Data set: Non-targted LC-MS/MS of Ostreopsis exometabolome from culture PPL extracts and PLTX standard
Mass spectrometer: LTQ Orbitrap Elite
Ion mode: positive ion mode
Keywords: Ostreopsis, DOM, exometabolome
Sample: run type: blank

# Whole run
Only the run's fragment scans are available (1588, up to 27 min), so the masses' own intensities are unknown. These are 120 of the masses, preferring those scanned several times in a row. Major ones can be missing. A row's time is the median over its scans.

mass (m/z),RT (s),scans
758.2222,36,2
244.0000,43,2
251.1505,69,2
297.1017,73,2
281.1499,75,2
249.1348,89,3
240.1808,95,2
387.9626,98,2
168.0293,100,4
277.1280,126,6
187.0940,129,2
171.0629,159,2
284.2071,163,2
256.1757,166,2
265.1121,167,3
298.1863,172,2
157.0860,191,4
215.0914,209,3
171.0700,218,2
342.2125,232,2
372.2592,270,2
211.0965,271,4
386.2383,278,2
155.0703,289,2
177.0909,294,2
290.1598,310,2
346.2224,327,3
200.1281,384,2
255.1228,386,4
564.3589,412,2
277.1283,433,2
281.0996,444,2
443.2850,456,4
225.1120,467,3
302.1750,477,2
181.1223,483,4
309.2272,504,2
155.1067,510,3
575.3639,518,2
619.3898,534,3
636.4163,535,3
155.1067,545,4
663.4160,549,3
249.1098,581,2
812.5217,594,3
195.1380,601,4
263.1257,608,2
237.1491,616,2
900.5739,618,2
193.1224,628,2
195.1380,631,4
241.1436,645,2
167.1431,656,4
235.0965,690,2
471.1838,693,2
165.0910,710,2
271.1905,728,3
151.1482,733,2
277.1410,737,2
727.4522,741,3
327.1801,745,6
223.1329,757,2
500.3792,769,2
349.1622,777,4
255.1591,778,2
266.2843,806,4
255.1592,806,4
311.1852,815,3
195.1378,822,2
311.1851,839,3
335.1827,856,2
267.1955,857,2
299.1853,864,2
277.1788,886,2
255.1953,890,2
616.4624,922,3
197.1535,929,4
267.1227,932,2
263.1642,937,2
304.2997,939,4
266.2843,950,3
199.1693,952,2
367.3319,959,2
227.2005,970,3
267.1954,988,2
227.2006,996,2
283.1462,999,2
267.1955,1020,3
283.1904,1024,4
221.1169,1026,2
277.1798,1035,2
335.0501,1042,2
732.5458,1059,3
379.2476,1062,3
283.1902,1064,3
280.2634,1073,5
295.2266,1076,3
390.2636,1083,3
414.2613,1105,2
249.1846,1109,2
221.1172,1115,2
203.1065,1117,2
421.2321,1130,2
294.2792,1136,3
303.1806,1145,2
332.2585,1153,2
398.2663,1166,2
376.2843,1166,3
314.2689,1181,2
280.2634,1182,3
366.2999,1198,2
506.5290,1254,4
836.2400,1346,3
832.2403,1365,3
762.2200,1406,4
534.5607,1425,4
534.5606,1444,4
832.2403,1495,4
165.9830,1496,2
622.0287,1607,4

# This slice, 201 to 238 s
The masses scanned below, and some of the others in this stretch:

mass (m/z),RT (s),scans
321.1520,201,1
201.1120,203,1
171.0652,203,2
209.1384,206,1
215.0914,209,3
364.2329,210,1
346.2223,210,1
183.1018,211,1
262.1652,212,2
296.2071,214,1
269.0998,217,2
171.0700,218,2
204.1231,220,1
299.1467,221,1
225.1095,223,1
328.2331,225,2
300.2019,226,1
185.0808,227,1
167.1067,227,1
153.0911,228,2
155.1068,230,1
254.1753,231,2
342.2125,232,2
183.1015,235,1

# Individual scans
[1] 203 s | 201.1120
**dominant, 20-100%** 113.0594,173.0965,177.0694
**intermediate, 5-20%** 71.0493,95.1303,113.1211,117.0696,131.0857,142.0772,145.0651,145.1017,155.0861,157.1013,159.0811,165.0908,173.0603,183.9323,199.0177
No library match. No confident formula. Fragments with one fitting formula: 113.0594 C6H9O2+, 71.0493 C4H7O+.

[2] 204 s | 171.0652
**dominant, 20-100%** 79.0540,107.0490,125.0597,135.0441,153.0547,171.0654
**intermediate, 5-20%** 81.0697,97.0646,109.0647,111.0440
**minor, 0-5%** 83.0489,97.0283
Likely formula C8H10O4 ([M+H]+, ion C8H11O4+). Confidence 0.79.
Assigned peaks:
  171.0654: C8H11O4+ precursor
  153.0547: C8H9O3+ loss of H2O
  135.0441: C8H7O2+ loss of 2 H2O
  125.0597: C7H9O2+ loss of CH2O2
  111.0440: C6H7O2+ loss of C2H4O2
  109.0647: C7H9O+ loss of CH2O3
  107.0490: C7H7O+ loss of CH2O2 + H2O
  97.0646: C6H9O+ loss of C2H2O3
  81.0697: C6H9+ loss of C2H2O4
  79.0540: C6H7+ loss of C2H4O4

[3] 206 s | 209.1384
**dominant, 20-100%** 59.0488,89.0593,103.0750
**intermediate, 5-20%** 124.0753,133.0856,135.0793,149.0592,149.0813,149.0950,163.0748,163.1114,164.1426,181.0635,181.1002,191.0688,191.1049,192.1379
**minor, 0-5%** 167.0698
Tentative composition C9H21O5+. The call may need more than this one scan. Confidence 0.72.
Assigned peaks:
  149.0813: C6H13O4+ loss of C3H8O
  133.0856: C6H13O3+ loss of C3H8O2
  103.0750: C5H11O2+
  89.0593: C4H9O2+
  59.0488: C3H7O+
Structure candidates for C9H20O5 [M+H]+, most likely first:
  COCCOCCOCCOCCO (0.52)
  other (0.48)

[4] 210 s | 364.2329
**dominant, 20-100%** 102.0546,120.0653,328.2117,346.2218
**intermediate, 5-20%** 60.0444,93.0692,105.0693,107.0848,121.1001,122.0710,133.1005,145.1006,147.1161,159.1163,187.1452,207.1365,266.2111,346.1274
The ion is C17H34NO7+. Confidence 0.95.
Assigned peaks:
  346.2218: C17H32NO6+ loss of H2O
  328.2117: C17H30NO5+ loss of 2 H2O
  266.2111: C16H28NO2+
  159.1163: C12H15+
  147.1161: C11H15+
  145.1006: C11H13+
  133.1005: C10H13+
  121.1001: C9H13+
  120.0653: C4H10NO3+
  107.0848: C8H11+
  105.0693: C8H9+
  102.0546: C4H8NO2+
  93.0692: C7H9+
  60.0444: C2H6NO+

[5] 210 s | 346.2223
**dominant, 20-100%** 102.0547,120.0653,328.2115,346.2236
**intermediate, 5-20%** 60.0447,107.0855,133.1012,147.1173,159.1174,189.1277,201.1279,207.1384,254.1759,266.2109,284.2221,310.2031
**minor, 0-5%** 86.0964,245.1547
The ion is C17H32NO6+. Confidence 0.99.
Assigned peaks:
  346.2236: C17H32NO6+ precursor
  328.2115: C17H30NO5+ loss of H2O
  284.2221: C16H30NO3+ loss of CH2O3
  266.2109: C16H28NO2+ loss of CH4O4
  201.1279: C14H17O+
  189.1277: C13H17O+
  159.1174: C12H15+
  147.1173: C11H15+
  133.1012: C10H13+
  120.0653: C4H10NO3+
  107.0855: C8H11+
  102.0547: C4H8NO2+
  86.0964: C5H12N+
  60.0447: C2H6NO+

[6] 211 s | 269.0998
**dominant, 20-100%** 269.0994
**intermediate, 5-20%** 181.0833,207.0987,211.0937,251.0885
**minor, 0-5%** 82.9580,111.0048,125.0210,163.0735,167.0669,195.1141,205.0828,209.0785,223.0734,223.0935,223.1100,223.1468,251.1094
Likely formula C11H18O6 ([M+Na]+, ion C11H18NaO6+). Confidence 0.95.
Assigned peaks:
  269.0994: C11H18NaO6+ precursor
  251.0885: C11H16NaO5+ loss of H2O
  223.0935: C10H16NaO4+ loss of CH2O2
  211.0937: C9H16NaO4+ loss of C2H2O2
  209.0785: C9H14NaO4+ loss of C2H4O2
  207.0987: C10H16NaO3+ loss of CH2O3
  205.0828: C10H14NaO3+ loss of CH2O2 + H2O
  181.0833: C8H14NaO3+ loss of C3H4O3
  167.0669: C7H12NaO3+
  163.0735: C8H12NaO2+
  125.0210: C4H6NaO3+
  111.0048: C3H4NaO3+

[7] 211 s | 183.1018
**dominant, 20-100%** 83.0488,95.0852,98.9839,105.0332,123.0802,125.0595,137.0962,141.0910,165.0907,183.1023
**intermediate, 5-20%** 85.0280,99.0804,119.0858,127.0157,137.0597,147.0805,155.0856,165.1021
Likely formula C10H14O3 ([M+H]+, ion C10H15O3+). Confidence 0.91.
Assigned peaks:
  183.1023: C10H15O3+ precursor
  165.0907: C10H13O2+ loss of H2O
  147.0805: C10H11O+ loss of 2 H2O
  141.0910: C8H13O2+ loss of C2H2O
  137.0962: C9H13O+ loss of CH2O2
  137.0597: C8H9O2+ loss of C2H6O
  125.0595: C7H9O2+ loss of C3H6O
  123.0802: C8H11O+ loss of C2H4O2
  119.0858: C9H11+ loss of CH2O2 + H2O
  105.0332: C7H5O+
  99.0804: C6H11O+ loss of C4H4O2
  95.0852: C7H11+ loss of C3H4O3
  85.0280: C4H5O2+ loss of C6H10O
  83.0488: C5H7O+
Structure candidates for C10H14O3 [M+H]+, most likely first:
  2-acetyl-5,5-dimethylcyclohexane-1,3-dione, CC(=O)C1C(=O)CC(C)(C)CC1=O (0.19)
  2-ethyl-2-(2-oxopropyl)cyclopentane-1,3-dione, CCC1(CC(C)=O)C(=O)CCC1=O (0.03)
  other (0.78)

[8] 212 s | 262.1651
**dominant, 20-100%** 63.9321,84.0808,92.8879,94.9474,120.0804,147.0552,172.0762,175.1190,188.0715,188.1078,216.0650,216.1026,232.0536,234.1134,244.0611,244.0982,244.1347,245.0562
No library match. No confident formula. Fragments with one fitting formula: 84.0808 C5H10N+. Possible markers: 84.0808 (lysine or pipecolate immonium).

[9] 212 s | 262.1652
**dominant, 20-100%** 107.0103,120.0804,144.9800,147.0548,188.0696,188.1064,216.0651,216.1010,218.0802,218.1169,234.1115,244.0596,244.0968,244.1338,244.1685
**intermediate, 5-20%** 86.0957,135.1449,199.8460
Tentative composition C12H24NO5+. The call may need more than this one scan.

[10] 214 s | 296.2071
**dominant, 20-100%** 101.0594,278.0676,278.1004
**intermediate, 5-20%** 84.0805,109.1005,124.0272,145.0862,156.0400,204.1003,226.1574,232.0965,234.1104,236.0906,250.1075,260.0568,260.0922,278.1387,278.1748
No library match. No confident formula. Fragments with one fitting formula: 109.1005 C8H13+, 84.0805 C5H10N+.

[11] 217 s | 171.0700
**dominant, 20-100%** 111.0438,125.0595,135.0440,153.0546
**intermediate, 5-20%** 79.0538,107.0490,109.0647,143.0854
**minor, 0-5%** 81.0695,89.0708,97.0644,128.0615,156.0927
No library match. No confident formula. Fragments with one fitting formula: 109.0647 C7H9O+.

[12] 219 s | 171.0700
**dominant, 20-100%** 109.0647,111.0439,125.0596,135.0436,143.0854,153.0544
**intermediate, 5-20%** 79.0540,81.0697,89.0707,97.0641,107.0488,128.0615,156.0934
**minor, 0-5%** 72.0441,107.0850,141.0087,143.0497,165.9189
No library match. No confident formula. Fragments with one fitting formula: 109.0647 C7H9O+, 81.0697 C6H9+, 79.0540 C6H7+.

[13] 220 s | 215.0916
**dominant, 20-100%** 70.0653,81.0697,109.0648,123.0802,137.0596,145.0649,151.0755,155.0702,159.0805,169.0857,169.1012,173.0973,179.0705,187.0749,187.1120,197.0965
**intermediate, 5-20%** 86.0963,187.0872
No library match. No confident formula. Losses from the precursor: 2 H2O to 179.0705, CH2O2 to 169.0857, C2H4O2 to 155.0702, CH2O2 + H2O to 151.0755. Fragments with one fitting formula: 155.0702 C8H11O3+, 151.0755 C9H11O2+, 137.0596 C8H9O2+, 123.0802 C8H11O+, 109.0648 C7H9O+, 81.0697 C6H9+, 70.0653 C4H8N+. Possible markers: 70.0653 (proline immonium).

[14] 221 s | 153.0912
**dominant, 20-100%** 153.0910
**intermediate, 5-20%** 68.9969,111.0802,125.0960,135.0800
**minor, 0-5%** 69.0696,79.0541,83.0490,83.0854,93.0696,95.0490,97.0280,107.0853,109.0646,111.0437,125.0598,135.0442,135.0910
Likely formula C9H12O2 ([M+H]+, ion C9H13O2+). Confidence 0.86.
Assigned peaks:
  153.0910: C9H13O2+ precursor
  135.0800: C9H11O+ loss of H2O
  125.0960: C8H13O+ loss of CO
  125.0598: C7H9O2+ loss of C2H4
  111.0802: C7H11O+ loss of C2H2O
  111.0437: C6H7O2+ loss of C3H6
  109.0646: C7H9O+ loss of C2H4O
  107.0853: C8H11+ loss of CH2O2
  97.0280: C5H5O2+ loss of C4H8
  95.0490: C6H7O+ loss of C3H6O
  93.0696: C7H9+ loss of C2H4O2
  83.0854: C6H11+ loss of C3H2O2
  83.0490: C5H7O+ loss of C4H6O
  79.0541: C6H7+ loss of C3H6O2
  69.0696: C5H9+ loss of C4H4O2
  68.9969: C3HO2+ loss of C6H12

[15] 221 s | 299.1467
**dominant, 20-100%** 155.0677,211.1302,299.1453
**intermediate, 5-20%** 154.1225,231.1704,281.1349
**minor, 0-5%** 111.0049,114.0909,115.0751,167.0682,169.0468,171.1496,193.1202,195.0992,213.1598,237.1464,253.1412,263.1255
Tentative composition C13H24NaO6+. Confidence 0.61.
Assigned peaks:
  299.1453: C13H24NaO6+ precursor
  281.1349: C13H22NaO5+ loss of H2O
  253.1412: C12H22NaO4+ loss of CH2O2
  211.1302: C10H20NaO3+ loss of C3H4O3
  193.1202: C10H18NaO2+
  167.0682: C7H12NaO3+
  155.0677: C6H12NaO3+
  115.0751: C6H11O2+
  111.0049: C3H4NaO3+

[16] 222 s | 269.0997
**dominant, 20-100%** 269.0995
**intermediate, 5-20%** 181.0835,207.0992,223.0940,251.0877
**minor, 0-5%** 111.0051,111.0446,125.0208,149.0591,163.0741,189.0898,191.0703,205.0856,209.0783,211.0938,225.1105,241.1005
Likely formula C11H18O6 ([M+Na]+, ion C11H18NaO6+). Confidence 0.98.
Assigned peaks:
  269.0995: C11H18NaO6+ precursor
  251.0877: C11H16NaO5+ loss of H2O
  223.0940: C10H16NaO4+ loss of CH2O2
  211.0938: C9H16NaO4+ loss of C2H2O2
  209.0783: C9H14NaO4+ loss of C2H4O2
  207.0992: C10H16NaO3+ loss of CH2O3
  181.0835: C8H14NaO3+ loss of C3H4O3
  163.0741: C10H11O2+
  149.0591: C9H9O2+
  125.0208: C4H6NaO3+
  111.0051: C3H4NaO3+

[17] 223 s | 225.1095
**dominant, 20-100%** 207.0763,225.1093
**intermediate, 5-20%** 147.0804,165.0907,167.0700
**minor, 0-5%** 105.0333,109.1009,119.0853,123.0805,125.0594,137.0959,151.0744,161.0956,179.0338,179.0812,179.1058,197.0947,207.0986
Tentative composition C10H18NaO4+. The call may need more than this one scan. Confidence 0.74.
Assigned peaks:
  225.1093: C10H18NaO4+ precursor
  207.0986: C10H16NaO3+ loss of H2O
  165.0907: C10H13O2+
  151.0744: C9H11O2+
  147.0804: C10H11O+
  137.0959: C9H13O+
  125.0594: C7H9O2+
  123.0805: C8H11O+
  119.0853: C9H11+
  109.1009: C8H13+
  105.0333: C7H5O+

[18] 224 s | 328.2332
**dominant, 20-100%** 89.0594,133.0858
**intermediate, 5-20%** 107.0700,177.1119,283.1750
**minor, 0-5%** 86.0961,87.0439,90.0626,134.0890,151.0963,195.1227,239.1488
Likely formula C14H30O7 ([M+NH4]+, ion C14H34NO7+). Confidence 0.95. Class: Organooxygen compounds.
Assigned peaks:
  283.1750: C12H27O7+ loss of C2H7N
  239.1488: C10H23O6+ loss of C4H11NO
  195.1227: C8H19O5+
  177.1119: C8H17O4+
  133.0858: C6H13O3+
  107.0700: C4H11O3+
  89.0594: C4H9O2+
Structure candidates for C14H30O7 [M+NH4]+, most likely first:
  CCOCCOCCOCCOCCOCCOCCO (0.48)
  CCC(O)COCCOCCOCCOCCOCCO (0.03)
  other (0.49)

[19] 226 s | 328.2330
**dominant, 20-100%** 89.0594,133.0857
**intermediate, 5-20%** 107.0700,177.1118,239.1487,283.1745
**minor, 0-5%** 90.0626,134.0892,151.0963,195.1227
Likely formula C14H30O7 ([M+NH4]+, ion C14H34NO7+). Confidence 0.95.
Assigned peaks:
  283.1745: C12H27O7+ loss of C2H7N
  239.1487: C10H23O6+ loss of C4H11NO
  195.1227: C8H19O5+
  177.1118: C8H17O4+
  133.0857: C6H13O3+
  107.0700: C4H11O3+
  89.0594: C4H9O2+
Structure candidates for C14H30O7 [M+NH4]+, most likely first:
  CCOCCOCCOCCOCCOCCOCCO (0.48)
  CCC(O)COCCOCCOCCOCCOCCO (0.03)
  other (0.49)

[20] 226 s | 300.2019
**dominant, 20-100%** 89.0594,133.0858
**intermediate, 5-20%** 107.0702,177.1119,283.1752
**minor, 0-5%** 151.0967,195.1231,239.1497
Hexaethylene glycol, OCCOCCOCCOCCOCCOCCO; C12H26O7, [M+NH4]+. No standard was run. Confidence 0.94. Class: Organooxygen compounds.
Assigned peaks:
  283.1752: C12H27O7+ loss of NH3
  133.0858: C6H13O3+ (*CCOCCOCCO)
  107.0702: C4H11O3+ (*OCCOCCO)
  89.0594: C4H9O2+ (*CCOCCO)
Structure candidates for C12H26O7 [M+NH4]+, most likely first:
  Hexaethylene glycol, OCCOCCOCCOCCOCCOCCO (0.94)
  other (0.06)

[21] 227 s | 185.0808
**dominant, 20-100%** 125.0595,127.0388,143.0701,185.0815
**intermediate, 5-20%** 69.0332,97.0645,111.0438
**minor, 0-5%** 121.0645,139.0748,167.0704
Likely formula C9H12O4 ([M+H]+, ion C9H13O4+). Confidence 0.88.
Assigned peaks:
  185.0815: C9H13O4+ precursor
  167.0704: C9H11O3+ loss of H2O
  143.0701: C7H11O3+ loss of C2H2O
  127.0388: C6H7O3+ loss of C3H6O
  125.0595: C7H9O2+ loss of C2H4O2
  111.0438: C6H7O2+ loss of C3H6O2
  97.0645: C6H9O+ loss of C3H4O3
  69.0332: C4H5O+

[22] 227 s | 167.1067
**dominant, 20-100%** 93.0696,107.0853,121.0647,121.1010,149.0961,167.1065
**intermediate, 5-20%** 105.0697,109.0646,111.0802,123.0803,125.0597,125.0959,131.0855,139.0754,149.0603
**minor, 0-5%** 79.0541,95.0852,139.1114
The ion is C10H15O2+. Confidence 1.00.
Assigned peaks:
  167.1065: C10H15O2+ precursor
  149.0961: C10H13O+ loss of H2O
  139.0754: C8H11O2+ loss of C2H4
  131.0855: C10H11+ loss of 2 H2O
  125.0959: C8H13O+ loss of C2H2O
  125.0597: C7H9O2+ loss of C3H6
  123.0803: C8H11O+ loss of C2H4O
  121.1010: C9H13+ loss of CH2O2
  121.0647: C8H9O+ loss of C2H6O
  111.0802: C7H11O+ loss of C3H4O
  109.0646: C7H9O+ loss of C3H6O
  107.0853: C8H11+ loss of C2H4O2
  105.0697: C8H9+ loss of C2H6O2
  95.0852: C7H11+ loss of C3H4O2
  93.0696: C7H9+ loss of C3H6O2

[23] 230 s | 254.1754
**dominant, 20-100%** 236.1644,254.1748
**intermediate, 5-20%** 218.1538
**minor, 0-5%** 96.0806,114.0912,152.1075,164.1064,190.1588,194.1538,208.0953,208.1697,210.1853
Likely formula C14H23NO3 ([M+H]+, ion C14H24NO3+). Confidence 0.83.
Assigned peaks:
  254.1748: C14H24NO3+ precursor
  236.1644: C14H22NO2+ loss of H2O
  218.1538: C14H20NO+ loss of 2 H2O
  208.1697: C13H22NO+ loss of CH2O2
  194.1538: C12H20NO+ loss of C2H4O2
  152.1075: C9H14NO+
  114.0912: C6H12NO+

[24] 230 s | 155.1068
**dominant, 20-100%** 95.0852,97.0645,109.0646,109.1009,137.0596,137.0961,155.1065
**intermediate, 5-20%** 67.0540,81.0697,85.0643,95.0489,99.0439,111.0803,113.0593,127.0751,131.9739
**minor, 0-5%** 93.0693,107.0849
Likely formula C9H14O2 ([M+H]+, ion C9H15O2+). Confidence 0.85.
Assigned peaks:
  155.1065: C9H15O2+ precursor
  137.0961: C9H13O+ loss of H2O
  127.0751: C7H11O2+ loss of C2H4
  113.0593: C6H9O2+ loss of C3H6
  111.0803: C7H11O+ loss of C2H4O
  109.1009: C8H13+ loss of CH2O2
  109.0646: C7H9O+ loss of C2H6O
  107.0849: C8H11+ loss of CH4O2
  99.0439: C5H7O2+ loss of C4H8
  97.0645: C6H9O+ loss of C3H6O
  95.0852: C7H11+ loss of C2H4O2
  95.0489: C6H7O+ loss of C3H8O
  93.0693: C7H9+ loss of C2H6O2
  85.0643: C5H9O+ loss of C4H6O
  81.0697: C6H9+ loss of C3H6O2
  67.0540: C5H7+ loss of C4H8O2

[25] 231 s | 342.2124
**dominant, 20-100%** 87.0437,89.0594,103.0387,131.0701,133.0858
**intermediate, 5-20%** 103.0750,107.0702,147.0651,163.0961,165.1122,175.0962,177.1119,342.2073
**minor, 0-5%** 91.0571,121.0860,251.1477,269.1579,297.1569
[M+NH4]+ of C14H28O8; a weak lead is CCOC(=O)COCCOCCOCCOCCOCCO or something close to it. Confidence 0.51.
Assigned peaks:
  269.1579: C11H25O7+ loss of C3H7NO
  251.1477: C11H23O6+ loss of C3H9NO2
  177.1119: C8H17O4+
  175.0962: C8H15O4+
  165.1122: C7H17O4+
  163.0961: C7H15O4+
  147.0651: C6H11O4+
  133.0858: C6H13O3+
  131.0701: C6H11O3+
  107.0702: C4H11O3+
  103.0750: C5H11O2+
  103.0387: C4H7O3+
  89.0594: C4H9O2+
  87.0437: C4H7O2+
Structure candidates for C14H28O8 [M+NH4]+, most likely first:
  CCOC(=O)COCCOCCOCCOCCOCCO (0.42)
  other (0.58)

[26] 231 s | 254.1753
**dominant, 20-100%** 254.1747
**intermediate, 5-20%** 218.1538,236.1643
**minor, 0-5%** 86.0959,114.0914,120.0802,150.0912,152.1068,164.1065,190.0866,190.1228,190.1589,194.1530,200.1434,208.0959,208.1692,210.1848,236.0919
Likely formula C14H23NO3 ([M+H]+, ion C14H24NO3+). Confidence 0.84.
Assigned peaks:
  254.1747: C14H24NO3+ precursor
  236.1643: C14H22NO2+ loss of H2O
  218.1538: C14H20NO+ loss of 2 H2O
  210.1848: C13H24NO+ loss of CO2
  208.1692: C13H22NO+ loss of CH2O2
  194.1530: C12H20NO+ loss of C2H4O2
  152.1068: C9H14NO+
  120.0802: C8H10N+
  114.0914: C6H12NO+

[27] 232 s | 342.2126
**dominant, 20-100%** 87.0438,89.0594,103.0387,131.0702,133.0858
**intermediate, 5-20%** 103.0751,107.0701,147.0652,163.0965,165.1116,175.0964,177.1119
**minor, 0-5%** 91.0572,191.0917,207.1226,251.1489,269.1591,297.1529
[M+NH4]+ of C14H28O8; a weak lead is CCOC(=O)COCCOCCOCCOCCOCCO or something close to it. Confidence 0.51.
Assigned peaks:
  297.1529: C12H25O8+ loss of C2H7N
  177.1119: C8H17O4+
  175.0964: C8H15O4+
  165.1116: C7H17O4+
  163.0965: C7H15O4+
  147.0652: C6H11O4+
  133.0858: C6H13O3+
  131.0702: C6H11O3+
  107.0701: C4H11O3+
  103.0751: C5H11O2+
  103.0387: C4H7O3+
  89.0594: C4H9O2+
  87.0438: C4H7O2+
Structure candidates for C14H28O8 [M+NH4]+, most likely first:
  CCOC(=O)COCCOCCOCCOCCOCCO (0.42)
  other (0.58)

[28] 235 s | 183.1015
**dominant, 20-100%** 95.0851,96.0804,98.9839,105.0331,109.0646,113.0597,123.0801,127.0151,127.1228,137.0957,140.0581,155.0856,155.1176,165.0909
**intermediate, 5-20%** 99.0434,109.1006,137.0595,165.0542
The ion is C10H15O3+. Confidence 1.00.
Assigned peaks:
  165.0909: C10H13O2+ loss of H2O
  137.0957: C9H13O+ loss of CH2O2
  137.0595: C8H9O2+ loss of C2H6O
  123.0801: C8H11O+ loss of C2H4O2
  113.0597: C6H9O2+ loss of C4H6O
  109.1006: C8H13+ loss of C2H2O3
  109.0646: C7H9O+ loss of C3H6O2
  105.0331: C7H5O+
  99.0434: C5H7O2+ loss of C5H8O
  95.0851: C7H11+ loss of C3H4O3

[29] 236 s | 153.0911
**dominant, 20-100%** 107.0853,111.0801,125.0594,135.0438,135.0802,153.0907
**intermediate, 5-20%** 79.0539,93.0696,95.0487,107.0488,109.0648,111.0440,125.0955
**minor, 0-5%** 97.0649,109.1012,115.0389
The ion is C9H13O2+. Confidence 1.00.
Assigned peaks:
  153.0907: C9H13O2+ precursor
  135.0802: C9H11O+ loss of H2O
  125.0955: C8H13O+ loss of CO
  125.0594: C7H9O2+ loss of C2H4
  111.0801: C7H11O+ loss of C2H2O
  111.0440: C6H7O2+ loss of C3H6
  109.0648: C7H9O+ loss of C2H4O
  107.0853: C8H11+ loss of CH2O2
  107.0488: C7H7O+ loss of C2H6O
  97.0649: C6H9O+ loss of C3H4O
  95.0487: C6H7O+ loss of C3H6O
  93.0696: C7H9+ loss of C2H4O2
  79.0539: C6H7+ loss of C3H6O2

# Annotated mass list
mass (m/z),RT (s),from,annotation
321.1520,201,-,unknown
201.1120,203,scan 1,unknown
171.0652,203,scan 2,probably C8H10O4 [M+H]+
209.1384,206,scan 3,tentatively C9H21O5+
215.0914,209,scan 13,unknown
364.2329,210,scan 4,C17H34NO7+
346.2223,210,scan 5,C17H32NO6+
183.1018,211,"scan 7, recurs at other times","probably C10H14O3 [M+H]+ (perhaps background, or a peak's tail)"
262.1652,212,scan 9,tentatively C12H24NO5+
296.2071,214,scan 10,unknown
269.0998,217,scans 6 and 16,probably C11H18O6 [M+Na]+
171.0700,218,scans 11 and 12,unknown
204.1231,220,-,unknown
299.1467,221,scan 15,tentatively C13H24NaO6+
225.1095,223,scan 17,tentatively C10H18NaO4+
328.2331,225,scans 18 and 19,probably C14H30O7 [M+NH4]+
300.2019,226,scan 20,"Hexaethylene glycol, C12H26O7 [M+NH4]+, usually a lab contaminant"
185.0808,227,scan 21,probably C9H12O4 [M+H]+
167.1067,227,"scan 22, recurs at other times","C10H15O2+ (perhaps background, or a peak's tail)"
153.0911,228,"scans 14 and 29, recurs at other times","probably C9H12O2 [M+H]+ (perhaps background, or a peak's tail)"
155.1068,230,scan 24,probably C9H14O2 [M+H]+
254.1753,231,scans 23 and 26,probably C14H23NO3 [M+H]+
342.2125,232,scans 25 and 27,"tentatively CCOC(=O)COCCOCCOCCOCCOCCO or an isomer, C14H28O8 [M+NH4]+, usually a lab contaminant"
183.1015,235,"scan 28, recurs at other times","C10H15O3+ (perhaps background, or a peak's tail)"